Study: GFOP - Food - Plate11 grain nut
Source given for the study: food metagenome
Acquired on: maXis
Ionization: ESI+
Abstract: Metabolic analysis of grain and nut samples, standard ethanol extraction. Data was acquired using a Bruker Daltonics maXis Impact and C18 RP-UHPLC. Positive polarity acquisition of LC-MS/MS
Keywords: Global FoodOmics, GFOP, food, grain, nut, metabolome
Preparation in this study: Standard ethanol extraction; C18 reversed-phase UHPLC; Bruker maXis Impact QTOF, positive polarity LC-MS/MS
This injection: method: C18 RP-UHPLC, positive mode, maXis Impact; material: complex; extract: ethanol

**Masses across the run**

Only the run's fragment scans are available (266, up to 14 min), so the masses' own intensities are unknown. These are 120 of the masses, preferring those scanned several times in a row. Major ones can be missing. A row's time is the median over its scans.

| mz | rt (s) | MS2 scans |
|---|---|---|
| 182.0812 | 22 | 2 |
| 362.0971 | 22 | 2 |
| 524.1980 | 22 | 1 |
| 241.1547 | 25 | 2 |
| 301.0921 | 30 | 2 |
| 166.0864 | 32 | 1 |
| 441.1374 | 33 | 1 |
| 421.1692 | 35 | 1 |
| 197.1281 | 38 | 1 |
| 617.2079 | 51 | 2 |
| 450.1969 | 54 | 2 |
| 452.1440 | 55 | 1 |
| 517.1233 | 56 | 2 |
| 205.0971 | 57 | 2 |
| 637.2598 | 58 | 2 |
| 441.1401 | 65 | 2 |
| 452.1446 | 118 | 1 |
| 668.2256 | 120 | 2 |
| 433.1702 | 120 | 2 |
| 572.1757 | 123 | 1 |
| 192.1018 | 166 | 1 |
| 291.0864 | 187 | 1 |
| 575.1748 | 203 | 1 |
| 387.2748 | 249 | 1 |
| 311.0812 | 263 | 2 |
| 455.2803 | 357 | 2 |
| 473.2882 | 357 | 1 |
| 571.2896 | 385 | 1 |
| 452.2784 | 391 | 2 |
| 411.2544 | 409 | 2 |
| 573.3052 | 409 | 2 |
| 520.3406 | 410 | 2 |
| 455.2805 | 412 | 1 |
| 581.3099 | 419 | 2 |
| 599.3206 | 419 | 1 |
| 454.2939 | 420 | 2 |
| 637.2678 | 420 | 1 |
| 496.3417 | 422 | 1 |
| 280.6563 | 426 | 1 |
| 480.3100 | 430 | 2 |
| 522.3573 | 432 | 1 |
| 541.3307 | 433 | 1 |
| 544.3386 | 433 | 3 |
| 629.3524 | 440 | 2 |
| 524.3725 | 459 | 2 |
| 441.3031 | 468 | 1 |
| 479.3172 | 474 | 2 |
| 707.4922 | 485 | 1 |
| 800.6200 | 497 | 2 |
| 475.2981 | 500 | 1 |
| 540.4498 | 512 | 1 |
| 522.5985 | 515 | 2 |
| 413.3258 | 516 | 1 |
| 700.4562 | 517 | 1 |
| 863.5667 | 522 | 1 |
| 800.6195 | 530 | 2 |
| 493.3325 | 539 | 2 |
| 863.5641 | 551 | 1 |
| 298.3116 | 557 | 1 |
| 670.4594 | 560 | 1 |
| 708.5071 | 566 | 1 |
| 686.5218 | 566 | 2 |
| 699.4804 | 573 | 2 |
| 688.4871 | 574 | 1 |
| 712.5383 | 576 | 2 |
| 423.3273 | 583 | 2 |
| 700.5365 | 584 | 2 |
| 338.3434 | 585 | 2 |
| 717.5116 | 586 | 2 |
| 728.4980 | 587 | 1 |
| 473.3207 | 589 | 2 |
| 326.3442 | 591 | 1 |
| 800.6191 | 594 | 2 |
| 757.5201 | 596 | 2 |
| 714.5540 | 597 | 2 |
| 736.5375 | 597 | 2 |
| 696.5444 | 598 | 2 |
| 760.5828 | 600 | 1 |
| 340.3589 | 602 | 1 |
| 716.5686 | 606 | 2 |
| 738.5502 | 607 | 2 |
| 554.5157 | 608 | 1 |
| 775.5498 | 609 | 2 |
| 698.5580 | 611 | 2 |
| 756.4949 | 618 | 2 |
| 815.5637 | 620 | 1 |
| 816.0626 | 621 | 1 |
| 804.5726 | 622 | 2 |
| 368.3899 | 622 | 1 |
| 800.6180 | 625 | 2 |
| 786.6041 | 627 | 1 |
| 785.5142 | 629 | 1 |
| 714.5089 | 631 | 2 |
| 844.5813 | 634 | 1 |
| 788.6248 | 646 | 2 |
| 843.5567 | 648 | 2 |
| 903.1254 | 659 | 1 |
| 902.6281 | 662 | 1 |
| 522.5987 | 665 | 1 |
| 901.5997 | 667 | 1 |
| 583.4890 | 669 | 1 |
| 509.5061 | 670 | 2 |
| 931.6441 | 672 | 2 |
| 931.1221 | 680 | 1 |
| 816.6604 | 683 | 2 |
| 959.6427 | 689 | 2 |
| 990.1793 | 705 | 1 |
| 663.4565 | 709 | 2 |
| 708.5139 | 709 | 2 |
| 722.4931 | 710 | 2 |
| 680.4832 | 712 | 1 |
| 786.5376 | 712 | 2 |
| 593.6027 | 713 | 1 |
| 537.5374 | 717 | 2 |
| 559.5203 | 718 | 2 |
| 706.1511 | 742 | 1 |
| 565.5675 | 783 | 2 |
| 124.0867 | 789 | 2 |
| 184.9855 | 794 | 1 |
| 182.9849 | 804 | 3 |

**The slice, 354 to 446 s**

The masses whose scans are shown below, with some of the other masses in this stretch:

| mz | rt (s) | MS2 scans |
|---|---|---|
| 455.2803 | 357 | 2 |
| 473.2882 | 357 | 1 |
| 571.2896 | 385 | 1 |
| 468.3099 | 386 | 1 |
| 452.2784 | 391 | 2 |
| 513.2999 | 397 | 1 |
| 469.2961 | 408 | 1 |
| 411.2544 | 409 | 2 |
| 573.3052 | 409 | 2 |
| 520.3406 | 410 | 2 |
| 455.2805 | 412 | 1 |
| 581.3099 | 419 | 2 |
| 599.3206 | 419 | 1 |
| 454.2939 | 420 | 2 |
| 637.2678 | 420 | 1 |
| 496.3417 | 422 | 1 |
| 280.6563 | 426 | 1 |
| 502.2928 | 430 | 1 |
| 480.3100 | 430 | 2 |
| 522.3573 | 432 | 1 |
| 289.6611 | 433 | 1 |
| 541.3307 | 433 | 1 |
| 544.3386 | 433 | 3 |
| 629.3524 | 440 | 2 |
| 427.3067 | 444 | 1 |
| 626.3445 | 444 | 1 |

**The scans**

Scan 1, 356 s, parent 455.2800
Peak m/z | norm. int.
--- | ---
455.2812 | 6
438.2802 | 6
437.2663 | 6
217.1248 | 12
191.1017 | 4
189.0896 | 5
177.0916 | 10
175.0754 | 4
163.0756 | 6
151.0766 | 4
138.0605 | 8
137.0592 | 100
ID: Ion formula probably C28H39O5+. (p = 0.79).
Peaks: 137.0592 = C8H9O2+; 163.0756 = C10H11O2+; 177.0916 = C11H13O2+; 189.0896 = C12H13O2+; 437.2663 = C28H37O4+; 455.2812 = precursor

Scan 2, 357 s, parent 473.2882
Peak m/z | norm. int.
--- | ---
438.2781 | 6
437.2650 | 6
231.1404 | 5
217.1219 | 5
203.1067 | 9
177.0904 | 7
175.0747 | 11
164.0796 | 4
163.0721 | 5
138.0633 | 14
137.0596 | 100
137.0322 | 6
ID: Ion formula probably C28H41O6+. (p = 0.63).
Peaks: 137.0596 = C8H9O2+; 175.0747 = C11H11O2+; 177.0904 = C11H13O2+; 203.1067 = C13H15O2+; 217.1219 = C14H17O2+

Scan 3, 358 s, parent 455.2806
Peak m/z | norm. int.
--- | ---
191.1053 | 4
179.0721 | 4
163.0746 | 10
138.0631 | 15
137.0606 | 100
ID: Ion formula probably C28H39O5+. (p = 0.64).
Peaks: 137.0606 = C8H9O2+; 163.0746 = C10H11O2+; 191.1053 = C12H15O2+

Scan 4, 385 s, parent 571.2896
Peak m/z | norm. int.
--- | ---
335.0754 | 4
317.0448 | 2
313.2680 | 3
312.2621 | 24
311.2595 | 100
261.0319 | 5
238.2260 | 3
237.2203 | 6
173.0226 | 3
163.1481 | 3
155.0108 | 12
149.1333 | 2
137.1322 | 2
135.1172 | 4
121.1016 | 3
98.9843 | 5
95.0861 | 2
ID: Tentatively the lipid LPI 16:1 (C25H47O12P, [M+H]+). (p = 0.63).
Peaks: 98.9843 = H4O4P+; 155.0108 = C3H8O5P+; 237.2203 = C16H29O+; 311.2595 = C19H35O3+; 335.0754 = C9H20O11P+

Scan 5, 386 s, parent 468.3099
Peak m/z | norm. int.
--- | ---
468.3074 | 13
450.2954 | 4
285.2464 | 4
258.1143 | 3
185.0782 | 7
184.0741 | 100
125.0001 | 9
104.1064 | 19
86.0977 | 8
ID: Level 3: LPC 14:0 | C22H46NO7P | [M+H]+.
Peaks: 104.1064 = C5H14NO+; 125.0001 = C2H6O4P+; 184.0741 = C5H15NO4P+; 468.3074 = precursor

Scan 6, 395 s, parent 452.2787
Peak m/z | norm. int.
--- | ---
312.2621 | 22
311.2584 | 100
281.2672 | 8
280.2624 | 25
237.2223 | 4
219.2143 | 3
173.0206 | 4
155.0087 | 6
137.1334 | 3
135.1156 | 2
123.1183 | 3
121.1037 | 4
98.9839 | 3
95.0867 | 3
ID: Level 3: LPE 16:1 | C21H42NO7P | [M+H]+.
Peaks: 173.0206 = C3H10O6P+; 280.2624 = C18H34NO+; 311.2584 = C19H35O3+

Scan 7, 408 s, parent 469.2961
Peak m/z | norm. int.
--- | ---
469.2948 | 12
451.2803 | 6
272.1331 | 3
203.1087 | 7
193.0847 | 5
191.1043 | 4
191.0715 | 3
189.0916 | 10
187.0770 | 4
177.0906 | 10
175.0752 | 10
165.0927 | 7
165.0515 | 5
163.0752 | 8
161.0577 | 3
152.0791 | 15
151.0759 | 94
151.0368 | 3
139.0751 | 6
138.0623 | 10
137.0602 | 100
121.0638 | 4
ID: Ion formula probably C29H41O5+. (p = 0.77).
Peaks: 137.0602 = C8H9O2+; 139.0751 = C8H11O2+; 151.0759 = C9H11O2+; 163.0752 = C10H11O2+; 175.0752 = C11H11O2+; 177.0906 = C11H13O2+; 189.0916 = C12H13O2+; 193.0847 = C11H13O3+; 469.2948 = precursor

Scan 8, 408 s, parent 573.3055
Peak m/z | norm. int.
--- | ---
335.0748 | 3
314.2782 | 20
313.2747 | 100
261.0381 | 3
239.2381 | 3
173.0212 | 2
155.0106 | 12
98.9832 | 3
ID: Probably LPI 16:0, C25H49O12P, as [M+H]+. (p = 0.90).
Peaks: 155.0106 = C3H8O5P+; 313.2747 = C19H37O3+

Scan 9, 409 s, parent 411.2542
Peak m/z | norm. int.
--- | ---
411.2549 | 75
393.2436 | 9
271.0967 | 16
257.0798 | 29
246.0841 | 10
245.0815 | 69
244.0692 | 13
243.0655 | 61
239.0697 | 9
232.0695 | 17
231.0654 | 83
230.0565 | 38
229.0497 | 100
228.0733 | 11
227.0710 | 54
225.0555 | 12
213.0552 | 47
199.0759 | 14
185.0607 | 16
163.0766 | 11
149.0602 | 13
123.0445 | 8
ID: Likely formula C26H34O4 ([M+H]+, ion C26H35O4+). (p = 1.00).
Possible structures for C26H34O4 [M+H]+ (probability): Oc1cc(O)c2c(c1)CCCCCCCCCC=CCCCc1cc(O)c-2c(O)c1, p=0.20; Oc1cc(O)c2c(c1)CCCCCC=CCCCCCCCc1cc(O)c-2cc1O, p=0.12; other, p=0.68
Peaks: 123.0445 = C7H7O2+; 149.0602 = C9H9O2+; 185.0607 = C12H9O2+; 199.0759 = C13H11O2+; 213.0552 = C13H9O3+; 225.0555 = C14H9O3+; 227.0710 = C14H11O3+; 229.0497 = C13H9O4+; 230.0565 = C13H10O4+•; 231.0654 = C13H11O4+; 239.0697 = C15H11O3+; 243.0655 = C14H11O4+; 245.0815 = C14H13O4+; 257.0798 = C15H13O4+; 271.0967 = C16H15O4+; 393.2436 = C26H33O3+; 411.2549 = precursor

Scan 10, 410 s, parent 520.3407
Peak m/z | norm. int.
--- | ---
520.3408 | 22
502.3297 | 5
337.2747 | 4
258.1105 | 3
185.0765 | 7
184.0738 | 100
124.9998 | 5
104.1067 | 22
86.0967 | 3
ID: Fragments are those of a lysophosphatidylcholine. Mass fits LPC 18:2, C26H50NO7P, as [M+H]+.
Peaks: 104.1067 = C5H14NO+; 124.9998 = C2H6O4P+; 184.0738 = C5H15NO4P+; 502.3297 = C26H49NO6P+; 520.3408 = precursor

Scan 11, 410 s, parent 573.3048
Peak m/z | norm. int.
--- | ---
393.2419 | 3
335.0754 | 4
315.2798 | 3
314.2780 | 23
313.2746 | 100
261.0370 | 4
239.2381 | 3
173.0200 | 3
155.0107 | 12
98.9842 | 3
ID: Probably LPI 16:0, C25H49O12P, as [M+H]+. (p = 0.90).
Peaks: 155.0107 = C3H8O5P+; 261.0370 = C6H14O9P+; 313.2746 = C19H37O3+; 335.0754 = C9H20O11P+

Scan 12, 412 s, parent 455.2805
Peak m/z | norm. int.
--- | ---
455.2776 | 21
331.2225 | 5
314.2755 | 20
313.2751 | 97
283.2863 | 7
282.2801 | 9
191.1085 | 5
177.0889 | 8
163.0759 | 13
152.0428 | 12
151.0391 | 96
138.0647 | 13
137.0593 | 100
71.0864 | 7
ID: Ion formula probably C28H39O5+. (p = 0.62).
Peaks: 71.0864 = C5H11+; 137.0593 = C8H9O2+; 151.0391 = C8H7O3+; 163.0759 = C10H11O2+; 455.2776 = precursor

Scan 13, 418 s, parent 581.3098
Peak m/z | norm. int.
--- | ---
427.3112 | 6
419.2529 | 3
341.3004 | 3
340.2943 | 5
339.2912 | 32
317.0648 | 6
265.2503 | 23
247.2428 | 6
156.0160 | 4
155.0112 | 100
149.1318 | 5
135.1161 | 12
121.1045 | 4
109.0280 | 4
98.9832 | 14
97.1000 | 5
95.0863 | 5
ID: Tentatively the lipid LPI 18:1 (C27H51O12P, [M+H-H2O]+). (p = 0.54).
Peaks: 95.0863 = C7H11+; 97.1000 = C7H13+; 98.9832 = H4O4P+; 135.1161 = C10H15+; 149.1318 = C11H17+; 155.0112 = C3H8O5P+; 247.2428 = C18H31+; 339.2912 = C21H39O3+

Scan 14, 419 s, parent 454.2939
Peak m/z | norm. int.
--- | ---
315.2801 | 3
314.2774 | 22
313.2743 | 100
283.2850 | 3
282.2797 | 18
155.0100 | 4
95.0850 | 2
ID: LPE 16:0, C21H44NO7P, [M+H]+; lysophosphatidylethanolamine by its class-specific fragments.
Peaks: 155.0100 = C3H8O5P+; 282.2797 = C18H36NO+; 313.2743 = C19H37O3+

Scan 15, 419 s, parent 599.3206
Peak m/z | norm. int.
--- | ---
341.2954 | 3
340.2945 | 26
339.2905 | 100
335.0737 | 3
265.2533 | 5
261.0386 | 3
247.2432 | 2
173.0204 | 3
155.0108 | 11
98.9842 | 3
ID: Elutes with scan 13, and together they fit one molecule, C27H51O12P, as [M+H-H2O]+ there and [M+H]+ here. So this ion is probably C27H52O12P+.
Peaks: 155.0108 = C3H8O5P+; 265.2533 = C18H33O+; 339.2905 = C21H39O3+

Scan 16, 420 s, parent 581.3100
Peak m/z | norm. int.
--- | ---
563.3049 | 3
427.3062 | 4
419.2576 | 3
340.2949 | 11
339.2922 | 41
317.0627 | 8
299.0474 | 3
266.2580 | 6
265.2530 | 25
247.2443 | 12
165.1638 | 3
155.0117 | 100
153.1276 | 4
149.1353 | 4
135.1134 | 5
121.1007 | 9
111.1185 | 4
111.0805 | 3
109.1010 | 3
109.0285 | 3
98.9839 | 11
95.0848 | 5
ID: Tentatively the lipid LPI 18:1 (C27H51O12P, [M+H-H2O]+). (p = 0.54).
Peaks: 95.0848 = C7H11+; 98.9839 = H4O4P+; 121.1007 = C9H13+; 265.2530 = C18H33O+; 317.0627 = C9H18O10P+; 427.3062 = C24H43O6+

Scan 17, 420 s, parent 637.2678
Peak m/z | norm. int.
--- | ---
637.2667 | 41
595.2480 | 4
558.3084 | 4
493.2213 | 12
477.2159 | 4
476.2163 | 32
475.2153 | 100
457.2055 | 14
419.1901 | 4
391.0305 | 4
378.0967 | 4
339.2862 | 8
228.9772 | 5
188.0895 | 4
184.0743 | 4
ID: Precursor loses C6H10O5 to 475.2153, C6H12O6 to 457.2055. No formula scored well. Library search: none.

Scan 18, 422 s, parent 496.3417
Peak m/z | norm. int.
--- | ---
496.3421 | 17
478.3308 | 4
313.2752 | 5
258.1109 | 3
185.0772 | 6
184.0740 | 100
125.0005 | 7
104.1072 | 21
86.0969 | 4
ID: Fragments are those of a lysophosphatidylcholine. Mass fits LPC 16:0, C24H50NO7P, as [M+H]+.
Peaks: 104.1072 = C5H14NO+; 125.0005 = C2H6O4P+; 184.0740 = C5H15NO4P+; 313.2752 = C19H37O3+; 478.3308 = C24H49NO6P+; 496.3421 = precursor

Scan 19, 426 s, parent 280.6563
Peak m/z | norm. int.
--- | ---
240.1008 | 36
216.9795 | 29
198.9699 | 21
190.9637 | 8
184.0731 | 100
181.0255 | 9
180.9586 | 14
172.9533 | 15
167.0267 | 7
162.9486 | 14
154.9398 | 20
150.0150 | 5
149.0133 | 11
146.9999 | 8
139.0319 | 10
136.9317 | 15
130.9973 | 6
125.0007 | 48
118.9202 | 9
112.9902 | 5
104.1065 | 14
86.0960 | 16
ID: Reads as inorganic or metal-containing ion. This scan alone may not settle the call. (p = 0.66)

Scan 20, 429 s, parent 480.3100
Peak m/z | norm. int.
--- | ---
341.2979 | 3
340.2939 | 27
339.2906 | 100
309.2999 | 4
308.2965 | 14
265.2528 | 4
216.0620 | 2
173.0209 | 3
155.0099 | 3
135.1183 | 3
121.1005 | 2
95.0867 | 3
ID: Fragments are those of a lysophosphatidylethanolamine. Mass fits LPE 18:1, C23H46NO7P, as [M+H]+. The chain is known only by its carbons and double bonds.
Peaks: 308.2965 = C20H38NO+; 339.2906 = C21H39O3+

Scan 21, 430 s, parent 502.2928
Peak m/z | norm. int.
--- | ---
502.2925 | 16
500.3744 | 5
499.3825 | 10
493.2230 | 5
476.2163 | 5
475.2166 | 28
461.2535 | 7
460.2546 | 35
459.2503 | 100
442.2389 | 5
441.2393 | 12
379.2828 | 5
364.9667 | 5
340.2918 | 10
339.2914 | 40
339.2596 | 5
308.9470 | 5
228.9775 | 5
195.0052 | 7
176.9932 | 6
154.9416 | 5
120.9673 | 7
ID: Comes out with scan 20, and together they fit one molecule, C23H46NO7P, as [M+H]+ there and [M+Na]+ here. C23H46NO7P, [M+Na]+: LPE 18:1 or an isomer (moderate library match). Belongs to lysophosphatidylethanolamine.
Peaks: 176.9932 = C3H7NaO5P+; 339.2914 = C21H39O3+; 379.2828 = C21H40NaO4+; 441.2393 = C21H39NaO6P+; 459.2503 = C21H41NaO7P+; 502.2925 = precursor

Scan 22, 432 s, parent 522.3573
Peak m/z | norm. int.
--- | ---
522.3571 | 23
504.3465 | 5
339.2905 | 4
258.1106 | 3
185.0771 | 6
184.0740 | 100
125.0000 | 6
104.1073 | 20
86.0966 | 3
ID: Level 3: LPC 18:1 | C26H52NO7P | [M+H]+.
Peaks: 104.1073 = C5H14NO+; 125.0000 = C2H6O4P+; 184.0740 = C5H15NO4P+; 339.2905 = C21H39O3+; 504.3465 = C26H51NO6P+; 522.3571 = precursor

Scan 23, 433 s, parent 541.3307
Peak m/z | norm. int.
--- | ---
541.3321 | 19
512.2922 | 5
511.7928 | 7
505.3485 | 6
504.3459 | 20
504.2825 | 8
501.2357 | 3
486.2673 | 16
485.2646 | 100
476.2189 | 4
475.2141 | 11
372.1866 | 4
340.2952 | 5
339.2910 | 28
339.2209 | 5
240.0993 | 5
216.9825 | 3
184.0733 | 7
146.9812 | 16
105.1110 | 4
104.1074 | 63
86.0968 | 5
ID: Precursor loses C4H8 to 485.2646. Small ions: 104.1074 C5H14NO+. No formula scored well. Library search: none.

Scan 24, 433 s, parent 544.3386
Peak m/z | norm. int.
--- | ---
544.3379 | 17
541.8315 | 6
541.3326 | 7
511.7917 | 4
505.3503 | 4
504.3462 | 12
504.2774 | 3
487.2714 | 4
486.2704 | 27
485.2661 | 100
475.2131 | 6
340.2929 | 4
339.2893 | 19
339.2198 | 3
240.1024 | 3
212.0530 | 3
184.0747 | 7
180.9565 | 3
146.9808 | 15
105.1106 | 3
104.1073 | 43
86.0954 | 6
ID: Comes out with scan 22, and together they fit one molecule, C26H52NO7P, as [M+H]+ there and [M+Na]+ here. The ion is then C26H52NNaO7P+.
Peaks: 86.0954 = C5H12N+; 104.1073 = C5H14NO+; 146.9808 = C2H5NaO4P+; 184.0747 = C12H10NO+; 485.2661 = C23H43NaO7P+; 544.3379 = precursor

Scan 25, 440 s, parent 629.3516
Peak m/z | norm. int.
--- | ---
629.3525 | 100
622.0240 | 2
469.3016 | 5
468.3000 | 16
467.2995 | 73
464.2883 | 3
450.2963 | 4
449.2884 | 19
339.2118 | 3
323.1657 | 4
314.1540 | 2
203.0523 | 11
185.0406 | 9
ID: Likely formula C30H54O12 ([M+Na]+, ion C30H54NaO12+). (p = 0.97).
Possible structures for C30H54O12 [M+Na]+ (probability): CCCCCCCCC=CCCCCCCCC(=O)OCC1OC(CO)(OC2OC(CO)C(O)C(O)C2O)C(O)C1O, p=0.12; CCCCCCCCC=CCCCCCCCC(=O)OCC1OC(OC2OC(CO)C(O)C(O)C2O)C(O)C(O)C1O, p=0.06; CCCCCCCCC=CCCCCCCCC(=O)OC1C(O)C(CO)OC1(CO)OC1OC(CO)C(O)C(O)C1O, p=0.06; CCCCCCCCC=CCCCCCCCC(=O)OCC1OC(OC2(CO)OC(CO)C(O)C2O)C(O)C(O)C1O, p=0.06; CCCCCCCCC=CCCCCCCCC(=O)OCC1(OC2OC(CO)C(O)C(O)C2O)OC(CO)C(O)C1O, p=0.04; other, p=0.66
Peaks: 185.0406 = C6H10NaO5+; 203.0523 = C6H12NaO6+; 323.1657 = C21H23O3+; 449.2884 = C24H42NaO6+; 629.3525 = precursor

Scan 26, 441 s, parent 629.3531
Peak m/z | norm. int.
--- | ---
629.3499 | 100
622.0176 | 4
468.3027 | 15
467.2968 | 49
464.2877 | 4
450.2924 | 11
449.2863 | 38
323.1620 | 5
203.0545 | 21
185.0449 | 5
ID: Likely formula C30H54O12 ([M+Na]+, ion C30H54NaO12+). (p = 0.96).
Possible structures for C30H54O12 [M+Na]+ (probability): CCCCCCCCC=CCCCCCCCC(=O)OCC1OC(CO)(OC2OC(CO)C(O)C(O)C2O)C(O)C1O, p=0.12; CCCCCCCCC=CCCCCCCCC(=O)OCC1OC(OC2OC(CO)C(O)C(O)C2O)C(O)C(O)C1O, p=0.06; CCCCCCCCC=CCCCCCCCC(=O)OC1C(O)C(CO)OC1(CO)OC1OC(CO)C(O)C(O)C1O, p=0.06; CCCCCCCCC=CCCCCCCCC(=O)OCC1OC(OC2(CO)OC(CO)C(O)C2O)C(O)C(O)C1O, p=0.06; CCCCCCCCC=CCCCCCCCC(=O)OCC1(OC2OC(CO)C(O)C(O)C2O)OC(CO)C(O)C1O, p=0.04; other, p=0.66
Peaks: 185.0449 = C8H9O5+; 203.0545 = C8H11O6+; 449.2863 = C24H42NaO6+; 467.2968 = C24H44NaO7+; 629.3499 = precursor

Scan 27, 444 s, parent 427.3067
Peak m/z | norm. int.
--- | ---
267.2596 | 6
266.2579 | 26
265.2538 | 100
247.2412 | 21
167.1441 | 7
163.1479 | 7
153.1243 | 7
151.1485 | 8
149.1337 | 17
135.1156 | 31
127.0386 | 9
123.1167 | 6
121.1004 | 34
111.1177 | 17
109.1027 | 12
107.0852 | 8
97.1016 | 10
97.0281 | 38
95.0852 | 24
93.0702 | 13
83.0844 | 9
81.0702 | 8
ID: Ion formula probably C24H43O6+. (p = 0.89).
Peaks: 81.0702 = C6H9+; 83.0844 = C6H11+; 93.0702 = C7H9+; 95.0852 = C7H11+; 97.0281 = C5H5O2+; 97.1016 = C7H13+; 107.0852 = C8H11+; 111.1177 = C8H15+; 121.1004 = C9H13+; 123.1167 = C9H15+; 127.0386 = C6H7O3+; 135.1156 = C10H15+; 149.1337 = C11H17+; 151.1485 = C11H19+; 163.1479 = C12H19+; 167.1441 = C11H19O+; 247.2412 = C18H31+; 265.2538 = C18H33O+

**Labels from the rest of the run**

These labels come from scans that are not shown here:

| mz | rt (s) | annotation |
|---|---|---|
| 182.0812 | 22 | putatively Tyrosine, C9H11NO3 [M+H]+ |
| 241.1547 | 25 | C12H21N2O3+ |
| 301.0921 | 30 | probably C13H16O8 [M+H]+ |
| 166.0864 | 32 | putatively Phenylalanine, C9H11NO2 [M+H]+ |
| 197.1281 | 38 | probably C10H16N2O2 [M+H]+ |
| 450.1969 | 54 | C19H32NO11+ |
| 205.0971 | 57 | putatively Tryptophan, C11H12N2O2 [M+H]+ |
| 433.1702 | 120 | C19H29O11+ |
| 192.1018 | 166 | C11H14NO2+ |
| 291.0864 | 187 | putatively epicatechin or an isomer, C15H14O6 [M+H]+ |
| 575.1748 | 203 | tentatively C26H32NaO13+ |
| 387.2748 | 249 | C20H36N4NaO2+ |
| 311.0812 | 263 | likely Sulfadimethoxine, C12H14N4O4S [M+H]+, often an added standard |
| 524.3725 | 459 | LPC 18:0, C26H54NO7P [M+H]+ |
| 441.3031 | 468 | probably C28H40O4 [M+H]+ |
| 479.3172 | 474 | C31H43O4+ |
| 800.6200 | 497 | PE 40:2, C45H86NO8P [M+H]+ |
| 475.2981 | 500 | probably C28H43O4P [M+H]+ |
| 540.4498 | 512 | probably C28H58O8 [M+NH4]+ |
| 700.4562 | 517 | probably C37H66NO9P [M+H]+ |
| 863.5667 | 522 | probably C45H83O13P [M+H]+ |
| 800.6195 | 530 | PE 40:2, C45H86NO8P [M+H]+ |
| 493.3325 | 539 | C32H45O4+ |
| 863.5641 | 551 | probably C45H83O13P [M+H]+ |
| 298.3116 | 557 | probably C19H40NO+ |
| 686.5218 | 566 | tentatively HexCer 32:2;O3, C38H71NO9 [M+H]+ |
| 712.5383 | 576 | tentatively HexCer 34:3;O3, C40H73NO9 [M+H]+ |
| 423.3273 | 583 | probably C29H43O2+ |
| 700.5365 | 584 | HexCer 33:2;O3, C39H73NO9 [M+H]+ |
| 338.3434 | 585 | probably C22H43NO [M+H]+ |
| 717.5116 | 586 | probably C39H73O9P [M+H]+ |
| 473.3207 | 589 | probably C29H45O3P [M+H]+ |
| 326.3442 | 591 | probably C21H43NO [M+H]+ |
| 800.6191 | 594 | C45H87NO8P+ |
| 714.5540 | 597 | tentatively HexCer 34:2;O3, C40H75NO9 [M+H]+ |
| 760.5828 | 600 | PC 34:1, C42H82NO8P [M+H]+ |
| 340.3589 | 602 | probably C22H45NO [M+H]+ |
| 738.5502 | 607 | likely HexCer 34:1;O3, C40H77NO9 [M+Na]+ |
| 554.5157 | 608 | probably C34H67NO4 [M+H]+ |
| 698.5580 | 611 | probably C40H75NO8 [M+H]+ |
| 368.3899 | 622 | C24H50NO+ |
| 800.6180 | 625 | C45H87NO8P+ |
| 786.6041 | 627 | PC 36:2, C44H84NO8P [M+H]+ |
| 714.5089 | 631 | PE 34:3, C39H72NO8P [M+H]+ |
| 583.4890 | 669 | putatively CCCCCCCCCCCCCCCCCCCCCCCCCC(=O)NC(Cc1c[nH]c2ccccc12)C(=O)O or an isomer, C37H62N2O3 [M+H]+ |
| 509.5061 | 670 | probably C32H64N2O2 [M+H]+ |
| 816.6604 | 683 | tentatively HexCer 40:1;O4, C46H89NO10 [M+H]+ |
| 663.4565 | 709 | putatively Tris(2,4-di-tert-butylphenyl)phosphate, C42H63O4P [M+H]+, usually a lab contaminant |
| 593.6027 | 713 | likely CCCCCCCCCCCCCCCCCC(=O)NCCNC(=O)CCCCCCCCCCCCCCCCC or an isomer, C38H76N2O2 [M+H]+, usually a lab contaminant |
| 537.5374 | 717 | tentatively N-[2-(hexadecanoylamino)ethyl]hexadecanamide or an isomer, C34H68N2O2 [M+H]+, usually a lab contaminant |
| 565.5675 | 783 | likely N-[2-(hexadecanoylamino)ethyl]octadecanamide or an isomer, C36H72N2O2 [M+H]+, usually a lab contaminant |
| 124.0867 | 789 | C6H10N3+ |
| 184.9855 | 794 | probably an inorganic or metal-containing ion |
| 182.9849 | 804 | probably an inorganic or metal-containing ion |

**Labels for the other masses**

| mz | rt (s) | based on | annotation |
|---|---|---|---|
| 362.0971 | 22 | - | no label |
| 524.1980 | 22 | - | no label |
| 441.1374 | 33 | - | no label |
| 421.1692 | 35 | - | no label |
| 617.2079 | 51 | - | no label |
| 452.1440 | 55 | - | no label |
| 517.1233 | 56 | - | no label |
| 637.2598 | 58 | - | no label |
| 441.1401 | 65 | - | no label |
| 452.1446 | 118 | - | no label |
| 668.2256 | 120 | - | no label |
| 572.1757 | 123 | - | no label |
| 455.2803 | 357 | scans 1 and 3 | tentatively C28H39O5+ |
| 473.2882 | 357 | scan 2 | tentatively C28H41O6+ |
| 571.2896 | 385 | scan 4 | tentatively LPI 16:1, C25H47O12P [M+H]+ |
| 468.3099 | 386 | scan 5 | LPC 14:0, C22H46NO7P [M+H]+ |
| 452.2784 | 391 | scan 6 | LPE 16:1, C21H42NO7P [M+H]+ |
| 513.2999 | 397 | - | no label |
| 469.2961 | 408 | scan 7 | tentatively C29H41O5+ |
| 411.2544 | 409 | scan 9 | probably C26H34O4 [M+H]+ |
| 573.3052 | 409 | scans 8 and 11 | likely LPI 16:0, C25H49O12P [M+H]+ |
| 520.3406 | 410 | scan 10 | LPC 18:2, C26H50NO7P [M+H]+ |
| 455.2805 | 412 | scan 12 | tentatively C28H39O5+ |
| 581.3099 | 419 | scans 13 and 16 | tentatively LPI 18:1, C27H51O12P [M+H-H2O]+ |
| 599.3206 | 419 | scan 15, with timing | probably [M+H]+ of the molecule that gives 581.3099 (tentatively LPI 18:1) |
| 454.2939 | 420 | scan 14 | LPE 16:0, C21H44NO7P [M+H]+ |
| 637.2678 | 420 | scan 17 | no label |
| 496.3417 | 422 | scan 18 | LPC 16:0, C24H50NO7P [M+H]+ |
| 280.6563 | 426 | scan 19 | probably an inorganic or metal-containing ion |
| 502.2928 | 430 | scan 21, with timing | probably [M+Na]+ of the molecule that gives 480.3100 (LPE 18:1) |
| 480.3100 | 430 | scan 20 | LPE 18:1, C23H46NO7P [M+H]+ |
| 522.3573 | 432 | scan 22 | LPC 18:1, C26H52NO7P [M+H]+ |
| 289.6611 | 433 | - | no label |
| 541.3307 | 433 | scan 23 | no label |
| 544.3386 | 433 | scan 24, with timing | probably [M+Na]+ of the molecule that gives 522.3573 (LPC 18:1) |
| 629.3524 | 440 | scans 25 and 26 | probably C30H54O12 [M+Na]+ |
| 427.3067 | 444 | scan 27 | tentatively C24H43O6+ |
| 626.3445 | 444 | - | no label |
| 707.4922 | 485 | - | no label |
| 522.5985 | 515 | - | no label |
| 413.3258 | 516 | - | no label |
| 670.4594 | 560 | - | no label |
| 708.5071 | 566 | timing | probably [M+Na]+ of the molecule that gives 686.5218 (tentatively HexCer 32:2;O3) |
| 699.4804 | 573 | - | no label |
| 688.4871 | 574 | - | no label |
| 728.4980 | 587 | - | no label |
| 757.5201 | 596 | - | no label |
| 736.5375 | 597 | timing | probably [M+Na]+ of the molecule that gives 714.5540 (tentatively HexCer 34:2;O3) |
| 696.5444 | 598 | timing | probably [M+H-H2O]+ of the molecule that gives 714.5540 (tentatively HexCer 34:2;O3) |
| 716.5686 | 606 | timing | probably [M+H]+ of the molecule that gives 738.5502 (likely HexCer 34:1;O3) |
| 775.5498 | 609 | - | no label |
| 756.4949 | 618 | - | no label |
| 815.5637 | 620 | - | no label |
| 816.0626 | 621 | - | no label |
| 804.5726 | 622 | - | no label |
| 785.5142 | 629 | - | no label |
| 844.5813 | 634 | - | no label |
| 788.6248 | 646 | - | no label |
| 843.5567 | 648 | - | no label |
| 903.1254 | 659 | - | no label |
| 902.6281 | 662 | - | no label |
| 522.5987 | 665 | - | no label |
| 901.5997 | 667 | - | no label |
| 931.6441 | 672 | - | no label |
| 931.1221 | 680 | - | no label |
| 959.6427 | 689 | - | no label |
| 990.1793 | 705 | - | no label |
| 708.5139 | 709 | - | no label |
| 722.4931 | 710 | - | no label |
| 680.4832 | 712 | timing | probably [M+NH4]+ of the molecule that gives 663.4565 (putatively Tris(2,4-di-tert-butylphenyl)phosphate), usually a lab contaminant |
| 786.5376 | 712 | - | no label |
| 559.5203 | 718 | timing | probably [M+Na]+ of the molecule that gives 537.5374 (tentatively N-[2-(hexadecanoylamino)ethyl]hexadecanamide or an isomer), usually a lab contaminant |
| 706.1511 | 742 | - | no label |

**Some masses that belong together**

- At 419 s, 2 masses probably come from one molecule, tentatively LPI 18:1 (C27H51O12P): 581.3099 [M+H-H2O]+ and 599.3206 [M+H]+.
- At 430 s, 2 masses probably come from one molecule, LPE 18:1 (C23H46NO7P): 480.3100 [M+H]+ and 502.2928 [M+Na]+.
- At 432 s, 2 masses probably come from one molecule, LPC 18:1 (C26H52NO7P): 522.3573 [M+H]+ and 544.3386 [M+Na]+.
- At 566 s, 2 masses probably come from one molecule, tentatively HexCer 32:2;O3 (C38H71NO9): 686.5218 [M+H]+ and 708.5071 [M+Na]+.
- At 597 s, 3 masses probably come from one molecule, tentatively HexCer 34:2;O3 (C40H75NO9): 714.5540 [M+H]+, 736.5375 [M+Na]+ and 696.5444 [M+H-H2O]+.
- At 607 s, 2 masses probably come from one molecule, likely HexCer 34:1;O3 (C40H77NO9): 738.5502 [M+Na]+ and 716.5686 [M+H]+.
- At 709 s, 2 masses probably come from one molecule, putatively Tris(2,4-di-tert-butylphenyl)phosphate (C42H63O4P), usually a lab contaminant: 663.4565 [M+H]+ and 680.4832 [M+NH4]+.
- At 717 s, 2 masses probably come from one molecule, tentatively N-[2-(hexadecanoylamino)ethyl]hexadecanamide or an isomer (C34H68N2O2), usually a lab contaminant: 537.5374 [M+H]+ and 559.5203 [M+Na]+.